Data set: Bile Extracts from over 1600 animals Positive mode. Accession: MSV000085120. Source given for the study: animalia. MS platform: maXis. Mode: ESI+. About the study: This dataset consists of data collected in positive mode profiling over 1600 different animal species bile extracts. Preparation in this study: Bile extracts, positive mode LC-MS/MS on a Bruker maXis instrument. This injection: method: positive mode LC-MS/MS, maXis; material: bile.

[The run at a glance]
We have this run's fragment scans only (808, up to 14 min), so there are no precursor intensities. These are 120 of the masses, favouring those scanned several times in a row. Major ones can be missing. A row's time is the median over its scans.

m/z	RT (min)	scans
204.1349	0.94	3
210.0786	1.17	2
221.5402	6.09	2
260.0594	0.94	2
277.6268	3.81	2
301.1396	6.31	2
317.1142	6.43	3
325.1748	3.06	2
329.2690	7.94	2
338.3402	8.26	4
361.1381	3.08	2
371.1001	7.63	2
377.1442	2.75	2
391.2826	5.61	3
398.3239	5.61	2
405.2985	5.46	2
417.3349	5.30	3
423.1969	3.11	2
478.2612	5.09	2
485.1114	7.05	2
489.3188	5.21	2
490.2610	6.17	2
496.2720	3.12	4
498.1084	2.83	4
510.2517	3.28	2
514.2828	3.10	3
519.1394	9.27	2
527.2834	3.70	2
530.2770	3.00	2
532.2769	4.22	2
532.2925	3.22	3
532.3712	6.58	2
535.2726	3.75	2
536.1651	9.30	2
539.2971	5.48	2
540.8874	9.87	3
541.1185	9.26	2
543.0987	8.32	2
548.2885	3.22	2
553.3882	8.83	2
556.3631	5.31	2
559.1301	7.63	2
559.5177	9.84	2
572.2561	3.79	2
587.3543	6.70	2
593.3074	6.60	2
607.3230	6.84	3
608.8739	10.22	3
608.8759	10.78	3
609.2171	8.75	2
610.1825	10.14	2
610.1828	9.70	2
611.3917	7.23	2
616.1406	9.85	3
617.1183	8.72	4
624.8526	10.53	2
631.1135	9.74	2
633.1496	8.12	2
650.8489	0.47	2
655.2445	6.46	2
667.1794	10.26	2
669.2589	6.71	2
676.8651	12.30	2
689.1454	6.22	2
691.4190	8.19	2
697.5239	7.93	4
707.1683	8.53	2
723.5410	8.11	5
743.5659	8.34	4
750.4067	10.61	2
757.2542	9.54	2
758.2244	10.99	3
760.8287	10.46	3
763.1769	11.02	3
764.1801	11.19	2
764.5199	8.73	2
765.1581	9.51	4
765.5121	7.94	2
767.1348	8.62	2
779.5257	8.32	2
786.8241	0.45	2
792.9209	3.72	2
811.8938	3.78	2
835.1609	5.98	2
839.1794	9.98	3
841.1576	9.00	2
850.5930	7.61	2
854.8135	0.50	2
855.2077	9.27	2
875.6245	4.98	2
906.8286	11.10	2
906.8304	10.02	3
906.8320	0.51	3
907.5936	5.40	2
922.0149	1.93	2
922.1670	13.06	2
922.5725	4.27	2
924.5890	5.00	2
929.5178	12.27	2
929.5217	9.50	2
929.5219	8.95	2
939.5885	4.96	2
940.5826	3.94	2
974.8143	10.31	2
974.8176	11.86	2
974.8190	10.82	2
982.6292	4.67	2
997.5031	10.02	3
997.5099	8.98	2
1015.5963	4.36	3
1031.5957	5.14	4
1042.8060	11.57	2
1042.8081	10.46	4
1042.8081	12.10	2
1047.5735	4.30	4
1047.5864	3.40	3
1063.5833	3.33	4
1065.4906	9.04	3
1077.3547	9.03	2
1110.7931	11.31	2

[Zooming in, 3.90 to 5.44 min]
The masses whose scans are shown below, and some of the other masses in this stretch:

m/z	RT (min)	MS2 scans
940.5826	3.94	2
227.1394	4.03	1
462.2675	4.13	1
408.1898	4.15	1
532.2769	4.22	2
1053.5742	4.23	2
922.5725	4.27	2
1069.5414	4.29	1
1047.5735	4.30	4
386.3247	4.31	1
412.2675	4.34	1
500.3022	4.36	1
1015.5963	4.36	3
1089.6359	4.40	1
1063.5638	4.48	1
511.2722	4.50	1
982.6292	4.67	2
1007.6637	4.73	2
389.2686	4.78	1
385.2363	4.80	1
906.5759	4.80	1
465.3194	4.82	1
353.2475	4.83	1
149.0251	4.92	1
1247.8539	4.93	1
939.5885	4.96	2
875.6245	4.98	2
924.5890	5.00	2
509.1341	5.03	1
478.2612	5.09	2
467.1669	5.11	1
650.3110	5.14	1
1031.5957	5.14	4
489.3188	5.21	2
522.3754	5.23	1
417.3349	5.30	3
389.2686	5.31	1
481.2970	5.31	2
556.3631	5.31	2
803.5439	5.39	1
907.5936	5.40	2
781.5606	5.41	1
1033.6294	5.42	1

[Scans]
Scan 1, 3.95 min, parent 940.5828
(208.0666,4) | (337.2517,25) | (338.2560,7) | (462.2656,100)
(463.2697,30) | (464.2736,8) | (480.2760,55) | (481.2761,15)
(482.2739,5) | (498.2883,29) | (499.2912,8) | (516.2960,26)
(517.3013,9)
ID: Tentative composition C52H82N3O12+. This ion alone may not settle the call. Confidence 0.68.
Fragment ions:
  480.2760: C29H38NO5+
  337.2517: C24H33O+

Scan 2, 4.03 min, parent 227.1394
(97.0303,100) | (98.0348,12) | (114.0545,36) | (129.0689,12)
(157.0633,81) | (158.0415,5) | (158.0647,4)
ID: Tentative composition C11H19N2O3+. The call may need more than this one scan. Some main peaks are unassigned, so the spectrum may be mixed.

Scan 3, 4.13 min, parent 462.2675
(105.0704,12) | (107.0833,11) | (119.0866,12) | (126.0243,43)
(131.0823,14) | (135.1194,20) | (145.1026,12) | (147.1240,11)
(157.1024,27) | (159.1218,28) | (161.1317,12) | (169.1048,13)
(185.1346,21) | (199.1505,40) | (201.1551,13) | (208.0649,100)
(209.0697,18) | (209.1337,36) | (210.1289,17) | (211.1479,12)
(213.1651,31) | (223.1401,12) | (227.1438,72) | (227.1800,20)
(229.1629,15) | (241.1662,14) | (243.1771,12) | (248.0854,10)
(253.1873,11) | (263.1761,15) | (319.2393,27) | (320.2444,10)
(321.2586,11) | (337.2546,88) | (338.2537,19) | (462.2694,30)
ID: Tentative composition C26H40NO4S+. Confidence 0.64.
Fragment ions:
  462.2694: C26H40NO4S+ (precursor)
  338.2537: C20H36NOS+
  321.2586: C24H33+
  248.0854: C14H16O2S+•
  243.1771: C14H27OS+
  229.1629: C13H25OS+
  227.1800: C17H23+
  227.1438: C16H19O+
  223.1401: C13H21NS+•
  213.1651: C16H21+
  211.1479: C16H19+
  210.1289: C15H16N+
  209.1337: C16H17+
  208.0649: C7H14NO4S+
  199.1505: C12H23S+
  185.1346: C11H21S+
  169.1048: C10H17S+
  161.1317: C12H17+
  157.1024: C12H13+
  119.0866: C9H11+
  105.0704: C8H9+

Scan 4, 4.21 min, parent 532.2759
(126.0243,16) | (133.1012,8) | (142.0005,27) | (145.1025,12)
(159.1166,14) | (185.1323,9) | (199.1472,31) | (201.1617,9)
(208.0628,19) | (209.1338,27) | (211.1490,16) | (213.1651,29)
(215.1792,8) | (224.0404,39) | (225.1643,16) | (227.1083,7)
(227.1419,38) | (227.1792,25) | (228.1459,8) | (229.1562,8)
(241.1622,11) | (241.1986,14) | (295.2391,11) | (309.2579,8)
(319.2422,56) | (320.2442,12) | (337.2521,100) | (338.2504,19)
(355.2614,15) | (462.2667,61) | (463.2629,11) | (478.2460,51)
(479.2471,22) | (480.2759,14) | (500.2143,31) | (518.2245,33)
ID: The ion is best explained as C26H46NO6S2+.
Fragment ions:
  480.2759: C26H42NO5S+
  478.2460: C26H40NO3S2+ loss of 3 H2O
  462.2667: C26H40NO4S+
  355.2614: C24H35O2+
  337.2521: C24H33O+
  319.2422: C24H31+
  309.2579: C23H33+
  241.1986: C15H29S+
  241.1622: C14H25OS+
  227.1792: C17H23+
  227.1419: C16H19O+
  227.1083: C15H15O2+
  225.1643: C17H21+
  224.0404: C7H14NO3S2+
  215.1792: C16H23+
  213.1651: C16H21+
  211.1490: C16H19+
  209.1338: C16H17+
  208.0628: C7H14NO4S+
  199.1472: C15H19+
  185.1323: C14H17+
  159.1166: C12H15+
  145.1025: C11H13+
  133.1012: C10H13+

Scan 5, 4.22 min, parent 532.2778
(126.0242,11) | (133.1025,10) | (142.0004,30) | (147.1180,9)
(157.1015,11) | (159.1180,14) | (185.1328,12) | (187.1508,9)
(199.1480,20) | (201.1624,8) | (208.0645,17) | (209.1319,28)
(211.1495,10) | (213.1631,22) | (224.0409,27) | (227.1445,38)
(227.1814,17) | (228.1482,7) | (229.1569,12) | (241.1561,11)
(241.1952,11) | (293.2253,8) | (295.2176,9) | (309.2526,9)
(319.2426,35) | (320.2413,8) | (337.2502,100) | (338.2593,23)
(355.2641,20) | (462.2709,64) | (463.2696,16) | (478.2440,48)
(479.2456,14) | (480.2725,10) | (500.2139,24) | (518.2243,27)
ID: Small ions: 159.1180 C12H15+, 157.1015 C12H13+, 147.1180 C11H15+, 133.1025 C10H13+.

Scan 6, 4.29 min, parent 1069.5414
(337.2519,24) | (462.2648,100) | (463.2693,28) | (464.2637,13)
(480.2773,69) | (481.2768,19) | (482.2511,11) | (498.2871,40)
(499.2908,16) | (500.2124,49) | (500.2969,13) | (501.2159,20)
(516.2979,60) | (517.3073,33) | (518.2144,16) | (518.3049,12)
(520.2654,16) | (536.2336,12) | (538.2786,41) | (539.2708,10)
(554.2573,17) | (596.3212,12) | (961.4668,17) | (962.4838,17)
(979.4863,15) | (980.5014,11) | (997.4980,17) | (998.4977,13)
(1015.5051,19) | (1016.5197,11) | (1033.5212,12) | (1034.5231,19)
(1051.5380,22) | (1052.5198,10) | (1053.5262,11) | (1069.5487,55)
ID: Ion formula C52H90KN2O14S2+; adduct and structure open. This ion alone may not settle the call. Confidence 0.97.
Fragment ions:
  1069.5487: C52H90KN2O14S2+ (precursor)
  1053.5262: C52H88KNO14S2+•
  1052.5198: C52H87KNO14S2+ loss of NH3
  1051.5380: C52H88KN2O13S2+ loss of H2O
  1033.5212: C52H86KN2O12S2+ loss of 2 H2O
  1016.5197: C49H87KNO14S2+ loss of C3H3N
  1015.5051: C48H84KN2O14S2+ loss of C4H6
  998.4977: C48H83KN2O13S2+•
  997.4980: C52H82KN2O10S2+
  980.5014: C49H83KNO12S2+ loss of C3H7NO2
  979.4863: C48H80KN2O12S2+ loss of C4H10O2
  961.4668: C45H80KNO14S2+•

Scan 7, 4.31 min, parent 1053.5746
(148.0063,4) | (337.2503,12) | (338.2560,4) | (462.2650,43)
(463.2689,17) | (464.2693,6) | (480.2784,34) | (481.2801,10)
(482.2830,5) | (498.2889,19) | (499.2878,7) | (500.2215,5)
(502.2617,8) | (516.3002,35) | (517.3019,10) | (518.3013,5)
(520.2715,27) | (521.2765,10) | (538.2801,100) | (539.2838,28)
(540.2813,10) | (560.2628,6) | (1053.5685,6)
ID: Ion formula C52H90N2NaO14S2+; adduct and structure open.

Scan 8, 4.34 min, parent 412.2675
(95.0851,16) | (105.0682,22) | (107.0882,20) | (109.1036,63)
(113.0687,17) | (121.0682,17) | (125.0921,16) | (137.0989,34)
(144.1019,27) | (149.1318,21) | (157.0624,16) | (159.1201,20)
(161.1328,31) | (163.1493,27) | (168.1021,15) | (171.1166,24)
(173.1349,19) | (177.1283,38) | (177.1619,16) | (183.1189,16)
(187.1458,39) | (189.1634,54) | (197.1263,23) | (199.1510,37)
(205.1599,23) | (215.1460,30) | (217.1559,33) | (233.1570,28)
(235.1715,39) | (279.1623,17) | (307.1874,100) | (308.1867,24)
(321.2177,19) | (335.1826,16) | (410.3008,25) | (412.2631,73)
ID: Small ions: 163.1493 C12H19+, 161.1328 C12H17+, 95.0851 C7H11+.

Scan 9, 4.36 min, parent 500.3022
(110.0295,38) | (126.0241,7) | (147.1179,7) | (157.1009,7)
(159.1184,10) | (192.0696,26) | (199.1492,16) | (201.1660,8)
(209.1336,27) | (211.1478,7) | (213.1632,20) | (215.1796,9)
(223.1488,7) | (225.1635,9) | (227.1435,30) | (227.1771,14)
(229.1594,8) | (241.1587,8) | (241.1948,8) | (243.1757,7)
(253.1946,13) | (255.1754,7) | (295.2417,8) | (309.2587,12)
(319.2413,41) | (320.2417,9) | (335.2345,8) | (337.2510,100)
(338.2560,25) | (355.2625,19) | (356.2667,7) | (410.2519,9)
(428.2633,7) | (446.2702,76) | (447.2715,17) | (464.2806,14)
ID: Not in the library, but it fragments like Cys-CA (CC(CCC(=O)NC(CS)C(=O)O)C1CCC2C3C(O)CC4CC(O)CCC4(C)C3CC(O)C12C) offset by -12.0000 = -C. Formula C26H45NO6S, [M+H]+. The link is tentative.
Fragment ions:
  464.2806: C26H42NO4S+ loss of 2 H2O
  337.2510: C24H33O+
  319.2413: C24H31+
  309.2587: C23H33+
  255.1754: C18H23O+
  243.1757: C17H23O+
  241.1948: C18H25+
  241.1587: C17H21O+
  229.1594: C16H21O+
  227.1435: C16H19O+
  225.1635: C17H21+
  223.1488: C17H19+
  215.1796: C16H23+
  213.1632: C16H21+
  211.1478: C16H19+
  209.1336: C16H17+
  201.1660: C12H25S+
  199.1492: C15H19+
  192.0696: C7H14NO3S+
  157.1009: C12H13+
  147.1179: C11H15+

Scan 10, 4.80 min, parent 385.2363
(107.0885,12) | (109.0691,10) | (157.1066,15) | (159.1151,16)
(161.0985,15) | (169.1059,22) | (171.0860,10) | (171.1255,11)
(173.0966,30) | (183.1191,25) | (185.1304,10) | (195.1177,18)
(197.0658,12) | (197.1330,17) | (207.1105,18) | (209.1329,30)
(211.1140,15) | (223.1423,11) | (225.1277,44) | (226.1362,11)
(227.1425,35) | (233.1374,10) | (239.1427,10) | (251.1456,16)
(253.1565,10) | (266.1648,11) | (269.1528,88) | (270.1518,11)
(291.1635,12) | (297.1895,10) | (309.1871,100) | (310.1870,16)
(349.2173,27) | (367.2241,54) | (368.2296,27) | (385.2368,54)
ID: Likely formula C24H32O4 ([M+H]+, ion C24H33O4+). Confidence 0.71.
Fragment ions:
  385.2368: C24H33O4+ (precursor)
  349.2173: C24H29O2+ loss of 2 H2O
  309.1871: C21H25O2+ loss of C3H8O2
  269.1528: C18H21O2+
  266.1648: C19H22O+•
  239.1427: C17H19O+
  227.1425: C16H19O+
  226.1362: C16H18O+•
  225.1277: C16H17O+
  209.1329: C16H17+
  197.1330: C15H17+
  195.1177: C15H15+
  173.0966: C12H13O+
Ranked candidates for C24H32O4 [M+H]+:
  CC12CCC(=O)CC1(O)C1CC1C1C2CCC2(C)C1C1CC1C21CCC(=O)O1 (20%)
  something else (80%)

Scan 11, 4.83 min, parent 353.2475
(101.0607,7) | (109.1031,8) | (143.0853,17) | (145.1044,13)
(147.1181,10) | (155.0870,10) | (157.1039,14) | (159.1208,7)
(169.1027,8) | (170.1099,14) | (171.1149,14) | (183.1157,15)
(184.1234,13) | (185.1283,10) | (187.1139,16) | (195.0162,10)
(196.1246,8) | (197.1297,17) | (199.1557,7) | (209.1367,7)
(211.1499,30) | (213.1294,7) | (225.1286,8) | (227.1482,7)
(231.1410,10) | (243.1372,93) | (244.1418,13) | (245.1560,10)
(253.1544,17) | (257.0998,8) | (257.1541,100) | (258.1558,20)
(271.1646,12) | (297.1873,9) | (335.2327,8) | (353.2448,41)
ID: Ion formula C24H33O2+; adduct and structure open. Confidence 0.99.
Fragment ions:
  353.2448: C24H33O2+ (precursor)
  297.1873: C20H25O2+ loss of C4H8
  257.1541: C17H21O2+ loss of C7H12
  243.1372: C16H19O2+
  225.1286: C16H17O+
  211.1499: C16H19+
  183.1157: C14H15+
  170.1099: C13H14+•
  147.1181: C11H15+
  143.0853: C11H11+
  101.0607: C5H9O2+

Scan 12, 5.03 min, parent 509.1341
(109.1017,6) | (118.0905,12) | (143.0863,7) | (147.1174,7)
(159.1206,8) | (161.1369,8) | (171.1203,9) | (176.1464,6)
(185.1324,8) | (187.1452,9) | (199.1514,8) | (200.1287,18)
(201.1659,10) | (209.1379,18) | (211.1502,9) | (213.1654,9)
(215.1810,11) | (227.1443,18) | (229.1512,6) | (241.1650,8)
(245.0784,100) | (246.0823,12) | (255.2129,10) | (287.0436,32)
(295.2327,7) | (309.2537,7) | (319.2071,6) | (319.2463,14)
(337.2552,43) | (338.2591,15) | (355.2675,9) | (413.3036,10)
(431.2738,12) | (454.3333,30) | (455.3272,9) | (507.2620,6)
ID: Small ions: 147.1174 C11H15+, 143.0863 C11H11+, 109.1017 C8H13+.

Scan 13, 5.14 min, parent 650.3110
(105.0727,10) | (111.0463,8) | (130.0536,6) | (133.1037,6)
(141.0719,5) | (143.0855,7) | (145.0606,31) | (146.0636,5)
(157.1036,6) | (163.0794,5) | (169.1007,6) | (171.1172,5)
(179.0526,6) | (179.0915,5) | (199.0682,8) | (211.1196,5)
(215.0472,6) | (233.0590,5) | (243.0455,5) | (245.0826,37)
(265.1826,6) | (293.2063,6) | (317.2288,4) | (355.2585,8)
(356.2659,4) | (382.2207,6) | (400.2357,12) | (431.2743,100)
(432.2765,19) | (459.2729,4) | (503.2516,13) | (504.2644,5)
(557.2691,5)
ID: Small ions: 145.0606 C5H9N2O3+, 143.0855 C11H11+.

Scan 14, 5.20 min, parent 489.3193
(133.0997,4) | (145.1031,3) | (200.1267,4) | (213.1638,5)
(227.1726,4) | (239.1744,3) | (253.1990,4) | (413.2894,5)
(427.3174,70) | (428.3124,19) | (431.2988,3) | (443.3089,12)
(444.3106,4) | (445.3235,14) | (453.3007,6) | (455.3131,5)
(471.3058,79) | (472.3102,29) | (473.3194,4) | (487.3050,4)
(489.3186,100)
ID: Likely formula C27H46O6 ([M+Na]+, ion C27H46NaO6+). Confidence 0.94.
Fragment ions:
  489.3186: C27H46NaO6+ (precursor)
  471.3058: C27H44NaO5+ loss of H2O
  427.3174: C26H44NaO3+ loss of CH2O3
  213.1638: C16H21+
Ranked candidates for C27H46O6 [M+Na]+:
  CC(CCC(O)C(C)C(=O)O)C1CCC2C3C(O)CC4CC(O)CCC4(C)C3CC(O)C12C (7%)
  CC(CCCC(C)(O)C(=O)O)C1CCC2C3C(O)CC4CC(O)CCC4(C)C3CC(O)C12C (5%)
  something else (88%)

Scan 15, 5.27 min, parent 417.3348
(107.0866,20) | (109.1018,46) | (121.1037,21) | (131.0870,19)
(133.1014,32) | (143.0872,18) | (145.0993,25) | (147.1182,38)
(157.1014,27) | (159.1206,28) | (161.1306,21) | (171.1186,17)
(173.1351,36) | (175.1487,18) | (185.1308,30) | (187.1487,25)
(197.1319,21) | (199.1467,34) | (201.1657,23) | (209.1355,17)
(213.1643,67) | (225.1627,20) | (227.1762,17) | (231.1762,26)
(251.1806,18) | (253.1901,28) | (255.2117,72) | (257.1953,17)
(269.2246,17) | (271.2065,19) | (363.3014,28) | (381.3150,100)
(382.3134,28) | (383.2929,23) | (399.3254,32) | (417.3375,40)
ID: Ion formula C27H45O3+; adduct and structure open. Confidence 1.00.
Fragment ions:
  417.3375: C27H45O3+ (precursor)
  399.3254: C27H43O2+ loss of H2O
  383.2929: C26H39O2+
  381.3150: C27H41O+ loss of 2 H2O
  271.2065: C19H27O+
  269.2246: C20H29+
  255.2117: C19H27+
  231.1762: C16H23O+
  225.1627: C17H21+
  213.1643: C16H21+
  199.1467: C15H19+
  197.1319: C15H17+
  187.1487: C14H19+
  175.1487: C13H19+
  157.1014: C12H13+
  147.1182: C11H15+
  133.1014: C10H13+
  109.1018: C8H13+
  107.0866: C8H11+

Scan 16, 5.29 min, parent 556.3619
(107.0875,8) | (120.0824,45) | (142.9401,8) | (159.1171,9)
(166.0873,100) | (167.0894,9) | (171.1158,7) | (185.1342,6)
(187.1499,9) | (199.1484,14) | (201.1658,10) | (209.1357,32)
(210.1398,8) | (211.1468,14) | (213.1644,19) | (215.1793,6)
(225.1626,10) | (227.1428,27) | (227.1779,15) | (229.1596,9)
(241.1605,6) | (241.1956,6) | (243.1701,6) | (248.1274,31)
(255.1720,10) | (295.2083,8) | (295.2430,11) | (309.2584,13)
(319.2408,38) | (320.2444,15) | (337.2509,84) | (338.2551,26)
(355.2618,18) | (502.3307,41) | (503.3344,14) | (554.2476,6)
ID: Phe-CA, C33H49NO6, [M+H]+, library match (level 2). SMILES CC(CCC(=O)NC(Cc1ccccc1)C(=O)O)C1CCC2C3C(O)CC4CC(O)CCC4(C)C3CC(O)C12C.
Fragment ions:
  502.3307: C33H44NO3+ loss of 3 H2O
  355.2618: C24H35O2+
  337.2509: C24H33O+
  319.2408: C24H31+
  309.2584: C23H33+
  295.2430: C22H31+
  248.1274: C14H18NO3+ (piece *C(C)CCC(=O)NC(Cc1ccccc1)C(=O)O)
  241.1956: C18H25+
  241.1605: C17H21O+
  229.1596: C16H21O+
  227.1779: C17H23+
  227.1428: C16H19O+
  225.1626: C17H21+
  213.1644: C16H21+
  211.1468: C16H19+
  199.1484: C15H19+
  171.1158: C13H15+
  166.0873: C9H12NO2+ (piece *NC(Cc1ccccc1)C(=O)O)
  159.1171: C12H15+

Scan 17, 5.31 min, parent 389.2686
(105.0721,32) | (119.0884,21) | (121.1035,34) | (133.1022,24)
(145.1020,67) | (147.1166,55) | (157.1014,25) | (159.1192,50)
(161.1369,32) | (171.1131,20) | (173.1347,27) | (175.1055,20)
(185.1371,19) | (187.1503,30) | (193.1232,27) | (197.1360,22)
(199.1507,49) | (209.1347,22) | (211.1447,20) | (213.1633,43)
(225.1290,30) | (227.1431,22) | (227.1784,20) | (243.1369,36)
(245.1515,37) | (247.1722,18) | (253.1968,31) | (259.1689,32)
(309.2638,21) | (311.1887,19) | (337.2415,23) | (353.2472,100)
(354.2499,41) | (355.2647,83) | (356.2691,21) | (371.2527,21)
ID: Likely formula C24H40O6 ([M+H-2H2O]+, ion C24H37O4+).

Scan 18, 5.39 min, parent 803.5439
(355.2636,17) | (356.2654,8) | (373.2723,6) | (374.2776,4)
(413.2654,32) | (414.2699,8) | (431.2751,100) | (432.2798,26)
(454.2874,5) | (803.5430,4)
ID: Tentative composition C48H76NaO8+. Confidence 0.88. Class: Steroids and steroid derivatives.
Fragment ions:
  803.5430: C48H76NaO8+ (precursor)
  413.2654: C24H38NaO4+

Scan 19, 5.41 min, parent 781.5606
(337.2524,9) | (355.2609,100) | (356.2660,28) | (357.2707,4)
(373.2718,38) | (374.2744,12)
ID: Ion formula C48H77O8+; adduct and structure open. Confidence 1.00. Class: Steroids and steroid derivatives.
Fragment ions:
  373.2718: C24H37O3+
  355.2609: C24H35O2+
  337.2524: C24H33O+

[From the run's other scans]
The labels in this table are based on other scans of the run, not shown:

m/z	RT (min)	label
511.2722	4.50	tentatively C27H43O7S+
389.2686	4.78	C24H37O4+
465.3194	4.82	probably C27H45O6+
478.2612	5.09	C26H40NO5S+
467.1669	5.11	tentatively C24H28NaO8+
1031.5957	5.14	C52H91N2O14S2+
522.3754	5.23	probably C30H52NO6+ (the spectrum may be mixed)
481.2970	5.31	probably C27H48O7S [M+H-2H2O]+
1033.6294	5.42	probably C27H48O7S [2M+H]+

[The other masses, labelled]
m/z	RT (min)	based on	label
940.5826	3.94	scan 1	tentatively C52H82N3O12+
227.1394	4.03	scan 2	tentatively C11H19N2O3+ (the spectrum may be mixed)
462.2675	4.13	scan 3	tentatively C26H40NO4S+
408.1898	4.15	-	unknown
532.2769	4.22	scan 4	C26H46NO6S2+
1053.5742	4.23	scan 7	probably C52H90N2NaO14S2+
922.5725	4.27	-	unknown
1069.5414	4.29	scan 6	probably C52H90KN2O14S2+
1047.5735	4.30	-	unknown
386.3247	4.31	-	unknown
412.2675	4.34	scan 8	unknown
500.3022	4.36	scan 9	probably C26H45NO6S [M+H]+
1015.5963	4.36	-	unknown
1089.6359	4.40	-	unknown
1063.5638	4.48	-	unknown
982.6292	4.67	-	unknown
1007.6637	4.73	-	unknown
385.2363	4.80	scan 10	probably C24H32O4 [M+H]+
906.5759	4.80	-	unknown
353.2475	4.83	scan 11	C24H33O2+
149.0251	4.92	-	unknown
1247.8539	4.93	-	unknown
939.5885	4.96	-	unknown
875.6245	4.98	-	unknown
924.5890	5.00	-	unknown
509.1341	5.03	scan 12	unknown
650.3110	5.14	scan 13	unknown
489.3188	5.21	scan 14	probably C27H46O6 [M+Na]+
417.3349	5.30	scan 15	C27H45O3+
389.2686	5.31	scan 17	probably C24H40O6 [M+H-2H2O]+
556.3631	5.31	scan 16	putatively Phe-CA, C33H49NO6 [M+H]+
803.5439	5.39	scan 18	tentatively C48H76NaO8+
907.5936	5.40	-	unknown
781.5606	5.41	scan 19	C48H77O8+